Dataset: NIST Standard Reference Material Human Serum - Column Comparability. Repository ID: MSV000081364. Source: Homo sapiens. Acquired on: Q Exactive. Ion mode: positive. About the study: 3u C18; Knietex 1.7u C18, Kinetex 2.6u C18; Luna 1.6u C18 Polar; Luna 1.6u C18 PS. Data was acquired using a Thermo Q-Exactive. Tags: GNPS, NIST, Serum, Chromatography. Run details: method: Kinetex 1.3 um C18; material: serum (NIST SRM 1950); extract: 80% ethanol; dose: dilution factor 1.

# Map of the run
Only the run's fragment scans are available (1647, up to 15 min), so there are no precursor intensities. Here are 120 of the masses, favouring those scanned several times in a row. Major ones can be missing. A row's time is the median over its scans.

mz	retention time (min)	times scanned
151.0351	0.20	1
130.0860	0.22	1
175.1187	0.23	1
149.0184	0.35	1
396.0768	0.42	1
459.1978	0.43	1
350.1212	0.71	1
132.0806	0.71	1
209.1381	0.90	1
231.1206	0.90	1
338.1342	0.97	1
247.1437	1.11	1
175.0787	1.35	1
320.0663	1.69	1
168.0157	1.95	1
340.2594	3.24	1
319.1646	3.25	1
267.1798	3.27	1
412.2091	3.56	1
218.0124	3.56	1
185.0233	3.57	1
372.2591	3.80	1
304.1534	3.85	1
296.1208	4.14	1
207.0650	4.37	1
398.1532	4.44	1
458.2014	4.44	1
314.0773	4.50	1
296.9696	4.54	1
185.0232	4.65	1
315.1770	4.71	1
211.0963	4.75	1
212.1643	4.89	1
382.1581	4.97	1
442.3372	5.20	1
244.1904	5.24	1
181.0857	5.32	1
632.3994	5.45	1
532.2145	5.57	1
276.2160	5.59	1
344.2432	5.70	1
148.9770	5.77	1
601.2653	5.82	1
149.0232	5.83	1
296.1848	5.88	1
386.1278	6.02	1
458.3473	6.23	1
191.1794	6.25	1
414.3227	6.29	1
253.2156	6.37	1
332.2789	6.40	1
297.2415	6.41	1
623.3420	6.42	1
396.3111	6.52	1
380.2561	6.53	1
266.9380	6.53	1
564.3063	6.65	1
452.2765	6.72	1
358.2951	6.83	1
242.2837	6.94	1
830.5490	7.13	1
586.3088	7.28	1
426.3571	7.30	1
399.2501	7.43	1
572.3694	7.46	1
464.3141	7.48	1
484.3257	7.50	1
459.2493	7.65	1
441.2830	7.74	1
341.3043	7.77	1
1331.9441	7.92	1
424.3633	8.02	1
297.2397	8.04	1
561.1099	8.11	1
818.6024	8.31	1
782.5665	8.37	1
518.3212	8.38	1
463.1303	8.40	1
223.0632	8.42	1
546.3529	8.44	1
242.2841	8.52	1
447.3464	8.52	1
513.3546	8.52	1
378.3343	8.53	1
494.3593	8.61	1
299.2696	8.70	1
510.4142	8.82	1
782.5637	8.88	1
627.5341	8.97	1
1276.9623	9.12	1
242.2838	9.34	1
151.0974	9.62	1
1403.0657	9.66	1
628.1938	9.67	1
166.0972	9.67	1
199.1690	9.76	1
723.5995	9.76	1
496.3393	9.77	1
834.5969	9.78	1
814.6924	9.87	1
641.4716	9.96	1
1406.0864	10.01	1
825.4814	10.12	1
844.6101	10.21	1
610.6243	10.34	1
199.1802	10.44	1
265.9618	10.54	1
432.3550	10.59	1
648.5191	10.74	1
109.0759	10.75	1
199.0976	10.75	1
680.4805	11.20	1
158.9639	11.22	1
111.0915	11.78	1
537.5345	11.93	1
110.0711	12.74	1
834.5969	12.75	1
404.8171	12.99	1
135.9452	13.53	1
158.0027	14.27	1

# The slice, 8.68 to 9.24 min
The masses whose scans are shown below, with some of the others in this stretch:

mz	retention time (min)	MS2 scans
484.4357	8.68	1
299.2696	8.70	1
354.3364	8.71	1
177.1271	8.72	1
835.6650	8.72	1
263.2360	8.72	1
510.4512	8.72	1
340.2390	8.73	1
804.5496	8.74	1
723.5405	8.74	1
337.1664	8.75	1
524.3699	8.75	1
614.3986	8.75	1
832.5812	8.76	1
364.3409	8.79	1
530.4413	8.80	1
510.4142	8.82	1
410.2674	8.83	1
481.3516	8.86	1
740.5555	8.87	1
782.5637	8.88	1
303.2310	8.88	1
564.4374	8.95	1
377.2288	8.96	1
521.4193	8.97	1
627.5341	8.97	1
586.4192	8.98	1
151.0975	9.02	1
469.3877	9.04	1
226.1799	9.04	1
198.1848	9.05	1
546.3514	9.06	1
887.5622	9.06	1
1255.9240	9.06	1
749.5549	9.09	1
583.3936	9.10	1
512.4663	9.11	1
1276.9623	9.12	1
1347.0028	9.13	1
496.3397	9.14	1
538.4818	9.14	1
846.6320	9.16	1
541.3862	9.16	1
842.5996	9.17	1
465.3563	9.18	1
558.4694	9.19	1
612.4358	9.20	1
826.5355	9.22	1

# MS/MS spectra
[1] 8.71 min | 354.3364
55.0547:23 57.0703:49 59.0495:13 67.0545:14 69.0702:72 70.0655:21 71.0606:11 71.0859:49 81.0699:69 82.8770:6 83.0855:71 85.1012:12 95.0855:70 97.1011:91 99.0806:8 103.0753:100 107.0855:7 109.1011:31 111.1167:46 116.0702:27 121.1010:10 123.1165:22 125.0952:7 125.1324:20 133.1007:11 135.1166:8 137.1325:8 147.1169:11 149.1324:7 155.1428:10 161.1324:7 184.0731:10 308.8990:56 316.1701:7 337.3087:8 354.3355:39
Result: The ion is C22H44NO2+.
Fragment ions: 354.3355: C22H44NO2+ precursor; 337.3087: C22H41O2+ loss of NH3; 161.1324: C12H17+; 155.1428: C10H19O+; 149.1324: C11H17+; 147.1169: C11H15+; 137.1325: C10H17+; 135.1166: C10H15+; 133.1007: C10H13+; 125.1324: C9H17+; 125.0952: C8H13O+; 123.1165: C9H15+; 121.1010: C9H13+; 116.0702: C5H10NO2+; 111.1167: C8H15+; 109.1011: C8H13+; 107.0855: C8H11+; 103.0753: C5H11O2+; 99.0806: C6H11O+; 97.1011: C7H13+; 95.0855: C7H11+; 85.1012: C6H13+; 83.0855: C6H11+; 81.0699: C6H9+; 71.0859: C5H11+; 70.0655: C4H8N+; 69.0702: C5H9+; 67.0545: C5H7+; 59.0495: C3H7O+; 57.0703: C4H9+; 55.0547: C4H7+

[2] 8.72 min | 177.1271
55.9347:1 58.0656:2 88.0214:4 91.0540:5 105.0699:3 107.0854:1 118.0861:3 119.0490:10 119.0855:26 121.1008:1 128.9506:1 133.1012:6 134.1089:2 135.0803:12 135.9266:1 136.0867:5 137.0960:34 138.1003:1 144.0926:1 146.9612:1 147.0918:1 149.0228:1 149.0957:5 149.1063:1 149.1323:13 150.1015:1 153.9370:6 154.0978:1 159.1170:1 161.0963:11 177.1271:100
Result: The ion is C12H17O+.
Fragment ions: 177.1271: C12H17O+ precursor; 161.0963: C11H13O+ loss of CH4; 149.1323: C11H17+ loss of CO; 149.0957: C10H13O+ loss of C2H4; 137.0960: C9H13O+ loss of C3H4; 135.0803: C9H11O+ loss of C3H6; 133.1012: C10H13+ loss of C2H4O; 119.0855: C9H11+ loss of C3H6O; 119.0490: C8H7O+ loss of C4H10; 107.0854: C8H11+ loss of C4H6O; 105.0699: C8H9+ loss of C4H8O; 91.0540: C7H7+ loss of C5H10O

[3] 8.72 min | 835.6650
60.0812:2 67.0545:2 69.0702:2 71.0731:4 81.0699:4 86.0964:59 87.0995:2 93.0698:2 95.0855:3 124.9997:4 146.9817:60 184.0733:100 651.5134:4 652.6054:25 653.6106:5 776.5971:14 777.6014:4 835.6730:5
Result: The ion is C47H93N2NaO6P+.
Fragment ions: 835.6730: C47H93N2NaO6P+ precursor; 651.5134: C39H72O5P+; 146.9817: C2H5NaO4P+; 86.0964: C5H12N+

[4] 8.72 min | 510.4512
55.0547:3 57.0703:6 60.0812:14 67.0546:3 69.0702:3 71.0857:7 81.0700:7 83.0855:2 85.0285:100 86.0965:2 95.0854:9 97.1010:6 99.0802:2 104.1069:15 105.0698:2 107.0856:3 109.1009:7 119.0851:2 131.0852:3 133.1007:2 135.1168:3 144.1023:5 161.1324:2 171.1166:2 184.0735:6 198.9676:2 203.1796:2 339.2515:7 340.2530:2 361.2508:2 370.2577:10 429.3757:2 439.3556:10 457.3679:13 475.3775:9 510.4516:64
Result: The ion is C31H60NO4+. Class: Fatty Acyls.
Fragment ions: 510.4516: C31H60NO4+ precursor; 339.2515: C20H35O4+; 144.1023: C7H14NO2+; 109.1009: C8H13+; 104.1069: C5H14NO+; 97.1010: C7H13+; 95.0854: C7H11+; 85.0285: C4H5O2+; 81.0700: C6H9+; 71.0857: C5H11+; 60.0812: C3H10N+; 57.0703: C4H9+

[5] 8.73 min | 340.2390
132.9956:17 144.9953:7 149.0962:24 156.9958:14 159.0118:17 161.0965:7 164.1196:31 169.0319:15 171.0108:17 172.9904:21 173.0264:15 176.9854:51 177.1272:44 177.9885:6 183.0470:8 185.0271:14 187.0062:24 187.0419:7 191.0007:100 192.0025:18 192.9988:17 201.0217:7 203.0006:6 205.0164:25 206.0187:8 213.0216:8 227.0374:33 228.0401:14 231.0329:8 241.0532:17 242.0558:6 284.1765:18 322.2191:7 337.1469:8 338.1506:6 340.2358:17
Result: Precursor loses C4H8 to 284.1765. Fragments with one fitting formula: 149.0962 C10H13O+. No confident formula. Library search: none.

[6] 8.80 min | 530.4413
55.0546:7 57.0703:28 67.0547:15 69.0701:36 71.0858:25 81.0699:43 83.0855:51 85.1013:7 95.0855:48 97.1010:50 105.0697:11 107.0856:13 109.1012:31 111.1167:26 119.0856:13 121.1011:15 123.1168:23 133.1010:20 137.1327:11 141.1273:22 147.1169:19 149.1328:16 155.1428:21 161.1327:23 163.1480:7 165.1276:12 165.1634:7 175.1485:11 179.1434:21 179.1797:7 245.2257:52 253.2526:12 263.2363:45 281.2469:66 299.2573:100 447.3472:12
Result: Formula C30H56O6 ([M+NH4]+), rings plus double bonds: 3. No structure assigned.
Fragment ions: 299.2573: C18H35O3+; 281.2469: C18H33O2+; 263.2363: C18H31O+; 253.2526: C17H33O+; 245.2257: C18H29+; 179.1797: C13H23+; 179.1434: C12H19O+; 175.1485: C13H19+; 165.1634: C12H21+; 165.1276: C11H17O+; 163.1480: C12H19+; 161.1327: C12H17+; 155.1428: C10H19O+; 149.1328: C11H17+; 147.1169: C11H15+; 141.1273: C9H17O+; 137.1327: C10H17+; 133.1010: C10H13+; 123.1168: C9H15+; 121.1011: C9H13+; 119.0856: C9H11+; 111.1167: C8H15+; 109.1012: C8H13+; 107.0856: C8H11+; 105.0697: C8H9+; 97.1010: C7H13+; 95.0855: C7H11+; 85.1013: C6H13+; 83.0855: C6H11+; 81.0699: C6H9+; 71.0858: C5H11+; 69.0701: C5H9+; 67.0547: C5H7+; 57.0703: C4H9+; 55.0546: C4H7+

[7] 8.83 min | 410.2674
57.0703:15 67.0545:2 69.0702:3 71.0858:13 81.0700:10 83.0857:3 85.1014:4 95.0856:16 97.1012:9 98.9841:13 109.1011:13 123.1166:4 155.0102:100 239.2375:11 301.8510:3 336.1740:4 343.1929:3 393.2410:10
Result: Tentatively CPA(16:0/0:0), CCCCCCCCCCCCCCCC(=O)OCC1COP(=O)(O)O1 or a related isomer (C19H37O6P, [M+NH4]+).
Ranked candidates for C19H37O6P [M+NH4]+: CPA(16:0/0:0), CCCCCCCCCCCCCCCC(=O)OCC1COP(=O)(O)O1, p=0.41; none of these, p=0.59
Fragment ions: 393.2410: C19H38O6P+ loss of NH3; 239.2375: C16H31O+; 155.0102: C3H8O5P+; 109.1011: C8H13+; 98.9841: H4O4P+; 97.1012: C7H13+; 95.0856: C7H11+; 85.1014: C6H13+; 81.0700: C6H9+; 71.0858: C5H11+; 57.0703: C4H9+

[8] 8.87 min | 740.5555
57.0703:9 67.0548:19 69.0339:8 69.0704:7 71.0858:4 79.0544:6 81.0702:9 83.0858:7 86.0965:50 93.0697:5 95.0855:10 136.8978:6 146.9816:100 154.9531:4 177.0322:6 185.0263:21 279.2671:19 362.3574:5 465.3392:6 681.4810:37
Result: C40H80NNaO7P+; most likely C40H80NO7P as [M+Na]+. No structure assigned.
Fragment ions: 681.4810: C37H71NaO7P+ loss of C3H9N; 279.2671: C19H35O+; 146.9816: C2H5NaO4P+; 95.0855: C7H11+; 93.0697: C7H9+; 86.0965: C5H12N+; 83.0858: C6H11+; 81.0702: C6H9+; 79.0544: C6H7+; 69.0704: C5H9+; 69.0339: C4H5O+; 67.0548: C5H7+; 57.0703: C4H9+

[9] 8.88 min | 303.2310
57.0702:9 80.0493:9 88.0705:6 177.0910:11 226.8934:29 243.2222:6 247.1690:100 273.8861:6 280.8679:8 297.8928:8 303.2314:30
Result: The ion is C20H31O2+.
Ranked candidates for C20H30O2 [M+H]+: CC(C)(C)c1cc2c(c(C(C)(C)C)c1O)CC1(CCCC1)O2, p=0.16; 1-(3,5-ditert-butyl-4-hydroxyphenyl)hex-2-en-1-one, CCCC=CC(=O)c1cc(C(C)(C)C)c(O)c(C(C)(C)C)c1, p=0.06; none of these, p=0.78
Fragment ions: 303.2314: C20H31O2+ precursor; 247.1690: C16H23O2+ loss of C4H8; 177.0910: C11H13O2+; 57.0702: C4H9+

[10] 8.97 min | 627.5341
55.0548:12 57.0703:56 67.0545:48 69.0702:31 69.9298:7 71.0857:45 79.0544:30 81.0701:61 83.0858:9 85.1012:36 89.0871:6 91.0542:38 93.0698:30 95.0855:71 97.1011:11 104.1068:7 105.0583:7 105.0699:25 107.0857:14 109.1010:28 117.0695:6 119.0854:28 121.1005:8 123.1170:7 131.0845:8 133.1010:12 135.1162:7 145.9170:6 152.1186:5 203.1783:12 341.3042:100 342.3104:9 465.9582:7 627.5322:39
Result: Tentative composition C41H71O4+.
Fragment ions: 627.5322: C41H71O4+ precursor; 341.3042: C21H41O3+; 135.1162: C10H15+; 133.1010: C10H13+; 131.0845: C10H11+; 123.1170: C9H15+; 121.1005: C9H13+; 119.0854: C9H11+; 117.0695: C9H9+; 109.1010: C8H13+; 107.0857: C8H11+; 105.0699: C8H9+; 97.1011: C7H13+; 95.0855: C7H11+; 93.0698: C7H9+; 91.0542: C7H7+; 85.1012: C6H13+; 83.0858: C6H11+; 81.0701: C6H9+; 79.0544: C6H7+; 71.0857: C5H11+; 69.0702: C5H9+; 67.0545: C5H7+; 57.0703: C4H9+; 55.0548: C4H7+

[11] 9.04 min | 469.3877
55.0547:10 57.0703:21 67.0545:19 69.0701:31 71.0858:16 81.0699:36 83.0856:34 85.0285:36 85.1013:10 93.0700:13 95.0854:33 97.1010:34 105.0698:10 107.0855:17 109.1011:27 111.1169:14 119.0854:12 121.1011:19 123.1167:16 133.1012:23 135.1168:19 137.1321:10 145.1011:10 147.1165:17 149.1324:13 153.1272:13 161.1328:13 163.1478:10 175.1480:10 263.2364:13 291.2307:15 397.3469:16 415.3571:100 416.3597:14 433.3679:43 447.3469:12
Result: Tentative composition C28H53O5+. This ion alone may not settle the call.
Fragment ions: 433.3679: C28H49O3+ loss of 2 H2O; 415.3571: C28H47O2+ loss of 3 H2O; 397.3469: C28H45O+; 263.2364: C18H31O+; 175.1480: C13H19+; 163.1478: C12H19+; 161.1328: C12H17+; 153.1272: C10H17O+; 149.1324: C11H17+; 147.1165: C11H15+; 145.1011: C11H13+; 137.1321: C10H17+; 135.1168: C10H15+; 133.1012: C10H13+; 123.1167: C9H15+; 121.1011: C9H13+; 119.0854: C9H11+; 111.1169: C8H15+; 109.1011: C8H13+; 107.0855: C8H11+; 105.0698: C8H9+; 97.1010: C7H13+; 95.0854: C7H11+; 93.0700: C7H9+; 85.1013: C6H13+; 85.0285: C4H5O2+; 83.0856: C6H11+; 81.0699: C6H9+; 71.0858: C5H11+; 69.0701: C5H9+; 67.0545: C5H7+; 57.0703: C4H9+; 55.0547: C4H7+

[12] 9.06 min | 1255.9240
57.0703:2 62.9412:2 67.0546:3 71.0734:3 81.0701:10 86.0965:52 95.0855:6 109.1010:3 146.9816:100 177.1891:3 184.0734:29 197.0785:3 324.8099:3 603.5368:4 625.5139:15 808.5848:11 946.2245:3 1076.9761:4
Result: Fragments with one fitting formula: 95.0855 C7H11+, 86.0965 C5H12N+, 81.0701 C6H9+. No confident formula. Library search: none.

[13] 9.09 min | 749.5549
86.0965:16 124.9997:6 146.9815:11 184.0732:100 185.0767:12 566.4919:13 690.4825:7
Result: The ion is C41H79N2NaO6P+.
Fragment ions: 690.4825: C38H70NNaO6P+ loss of C3H9N; 146.9815: C2H5NaO4P+; 86.0965: C5H12N+

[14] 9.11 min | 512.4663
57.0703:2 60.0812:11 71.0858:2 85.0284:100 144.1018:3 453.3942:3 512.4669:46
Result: CAR 24:0, C31H61NO4, [M+H]+; acylcarnitine by its class-specific fragments. The spectrum gives chain length, not branching or attachment site.
Fragment ions: 512.4669: C31H62NO4+ precursor; 85.0284: C4H5O2+; 60.0812: C3H10N+

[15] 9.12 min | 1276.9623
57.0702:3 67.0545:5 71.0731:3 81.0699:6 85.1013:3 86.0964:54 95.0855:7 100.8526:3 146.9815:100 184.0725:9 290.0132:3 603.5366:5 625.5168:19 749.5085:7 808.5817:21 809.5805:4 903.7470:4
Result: Fragments with one fitting formula: 95.0855 C7H11+, 86.0964 C5H12N+, 81.0699 C6H9+. No confident formula. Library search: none.

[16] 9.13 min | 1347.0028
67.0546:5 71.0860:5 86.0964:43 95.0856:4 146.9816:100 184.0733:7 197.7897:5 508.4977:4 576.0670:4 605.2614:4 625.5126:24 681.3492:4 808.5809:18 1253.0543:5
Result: Fragments with one fitting formula: 86.0964 C5H12N+, 71.0860 C5H11+. No confident formula. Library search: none.

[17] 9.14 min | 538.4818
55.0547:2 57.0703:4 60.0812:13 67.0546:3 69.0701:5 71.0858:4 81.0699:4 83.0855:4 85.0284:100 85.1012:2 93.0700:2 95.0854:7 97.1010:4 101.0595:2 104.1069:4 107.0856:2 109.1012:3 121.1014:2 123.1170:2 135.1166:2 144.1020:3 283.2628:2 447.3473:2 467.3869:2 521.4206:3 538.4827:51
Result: acylcarnitine; CAR 26:1; C33H63NO4; [M+H]+. The chain is known only by its carbons and double bonds.
Fragment ions: 538.4827: C33H64NO4+ precursor; 97.1010: C7H13+; 95.0854: C7H11+; 85.0284: C4H5O2+; 81.0699: C6H9+; 69.0701: C5H9+; 60.0812: C3H10N+; 57.0703: C4H9+

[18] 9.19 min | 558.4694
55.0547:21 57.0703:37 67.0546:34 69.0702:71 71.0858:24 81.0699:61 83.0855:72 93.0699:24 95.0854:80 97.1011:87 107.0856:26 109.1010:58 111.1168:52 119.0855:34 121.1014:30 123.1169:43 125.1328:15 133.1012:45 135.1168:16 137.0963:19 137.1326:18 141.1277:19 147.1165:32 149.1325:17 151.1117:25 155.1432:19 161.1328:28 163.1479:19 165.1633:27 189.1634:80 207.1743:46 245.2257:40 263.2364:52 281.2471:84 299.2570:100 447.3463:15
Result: C32H64NO6+; most likely C32H60O6 as [M+NH4]+. No structure assigned.
Fragment ions: 299.2570: C18H35O3+; 281.2471: C18H33O2+; 263.2364: C18H31O+; 245.2257: C18H29+; 207.1743: C14H23O+; 189.1634: C14H21+; 165.1633: C12H21+; 163.1479: C12H19+; 161.1328: C12H17+; 155.1432: C10H19O+; 151.1117: C10H15O+; 149.1325: C11H17+; 147.1165: C11H15+; 141.1277: C9H17O+; 137.1326: C10H17+; 137.0963: C9H13O+; 135.1168: C10H15+; 133.1012: C10H13+; 125.1328: C9H17+; 123.1169: C9H15+; 121.1014: C9H13+; 119.0855: C9H11+; 111.1168: C8H15+; 109.1010: C8H13+; 107.0856: C8H11+; 97.1011: C7H13+; 95.0854: C7H11+; 93.0699: C7H9+; 83.0855: C6H11+; 81.0699: C6H9+; 71.0858: C5H11+; 69.0702: C5H9+; 67.0546: C5H7+; 57.0703: C4H9+; 55.0547: C4H7+

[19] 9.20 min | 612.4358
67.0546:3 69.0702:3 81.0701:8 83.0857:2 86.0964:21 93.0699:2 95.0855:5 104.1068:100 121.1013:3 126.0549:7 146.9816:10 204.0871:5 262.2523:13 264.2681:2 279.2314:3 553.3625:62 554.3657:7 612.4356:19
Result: The ion is C32H64NNaO6P+. This ion alone may not settle the call.
Fragment ions: 612.4356: C32H64NNaO6P+ precursor; 553.3625: C29H55NaO6P+ loss of C3H9N; 262.2523: C18H32N+; 146.9816: C2H5NaO4P+; 126.0549: C6H8NO2+; 104.1068: C5H14NO+; 95.0855: C7H11+; 86.0964: C5H12N+; 81.0701: C6H9+

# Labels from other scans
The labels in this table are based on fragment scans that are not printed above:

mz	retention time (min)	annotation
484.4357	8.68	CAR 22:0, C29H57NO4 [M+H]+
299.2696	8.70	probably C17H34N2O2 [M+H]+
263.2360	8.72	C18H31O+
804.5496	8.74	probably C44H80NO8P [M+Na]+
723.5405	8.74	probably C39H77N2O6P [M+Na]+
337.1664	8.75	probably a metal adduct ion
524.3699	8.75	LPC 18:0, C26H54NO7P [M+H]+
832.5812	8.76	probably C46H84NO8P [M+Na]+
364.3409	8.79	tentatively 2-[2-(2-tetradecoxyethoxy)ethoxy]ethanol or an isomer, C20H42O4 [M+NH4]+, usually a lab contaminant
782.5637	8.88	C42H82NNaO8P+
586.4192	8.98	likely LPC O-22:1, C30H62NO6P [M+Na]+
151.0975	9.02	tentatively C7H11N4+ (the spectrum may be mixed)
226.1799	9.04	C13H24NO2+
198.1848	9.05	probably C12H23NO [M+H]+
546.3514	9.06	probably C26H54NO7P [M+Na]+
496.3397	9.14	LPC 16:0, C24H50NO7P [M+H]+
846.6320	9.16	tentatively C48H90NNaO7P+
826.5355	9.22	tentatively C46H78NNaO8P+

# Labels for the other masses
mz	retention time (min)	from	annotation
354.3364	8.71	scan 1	C22H44NO2+
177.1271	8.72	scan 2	C12H17O+
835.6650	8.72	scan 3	C47H93N2NaO6P+
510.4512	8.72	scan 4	C31H60NO4+
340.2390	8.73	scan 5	unknown
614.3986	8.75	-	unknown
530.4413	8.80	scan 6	probably C30H56O6 [M+NH4]+
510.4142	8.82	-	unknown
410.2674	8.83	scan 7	tentatively CPA(16:0/0:0) or an isomer, C19H37O6P [M+NH4]+
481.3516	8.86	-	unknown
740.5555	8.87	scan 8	probably C40H80NO7P [M+Na]+
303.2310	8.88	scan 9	C20H31O2+
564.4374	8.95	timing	probably [M+H]+ of the molecule that gives 586.4192 (likely LPC O-22:1)
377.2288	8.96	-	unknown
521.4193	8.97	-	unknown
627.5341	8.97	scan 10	tentatively C41H71O4+
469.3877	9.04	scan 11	tentatively C28H53O5+
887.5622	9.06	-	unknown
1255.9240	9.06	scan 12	unknown
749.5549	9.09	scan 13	C41H79N2NaO6P+
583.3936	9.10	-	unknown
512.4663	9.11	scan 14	CAR 24:0, C31H61NO4 [M+H]+
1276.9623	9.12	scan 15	unknown
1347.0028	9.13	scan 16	unknown
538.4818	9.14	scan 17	CAR 26:1, C33H63NO4 [M+H]+
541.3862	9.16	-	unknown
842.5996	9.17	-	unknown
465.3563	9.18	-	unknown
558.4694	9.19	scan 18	probably C32H60O6 [M+NH4]+
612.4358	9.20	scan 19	probably C32H64NNaO6P+

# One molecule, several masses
- At 8.98 min, 2 masses probably come from one molecule, likely LPC O-22:1 (C30H62NO6P): 586.4192 [M+Na]+ and 564.4374 [M+H]+.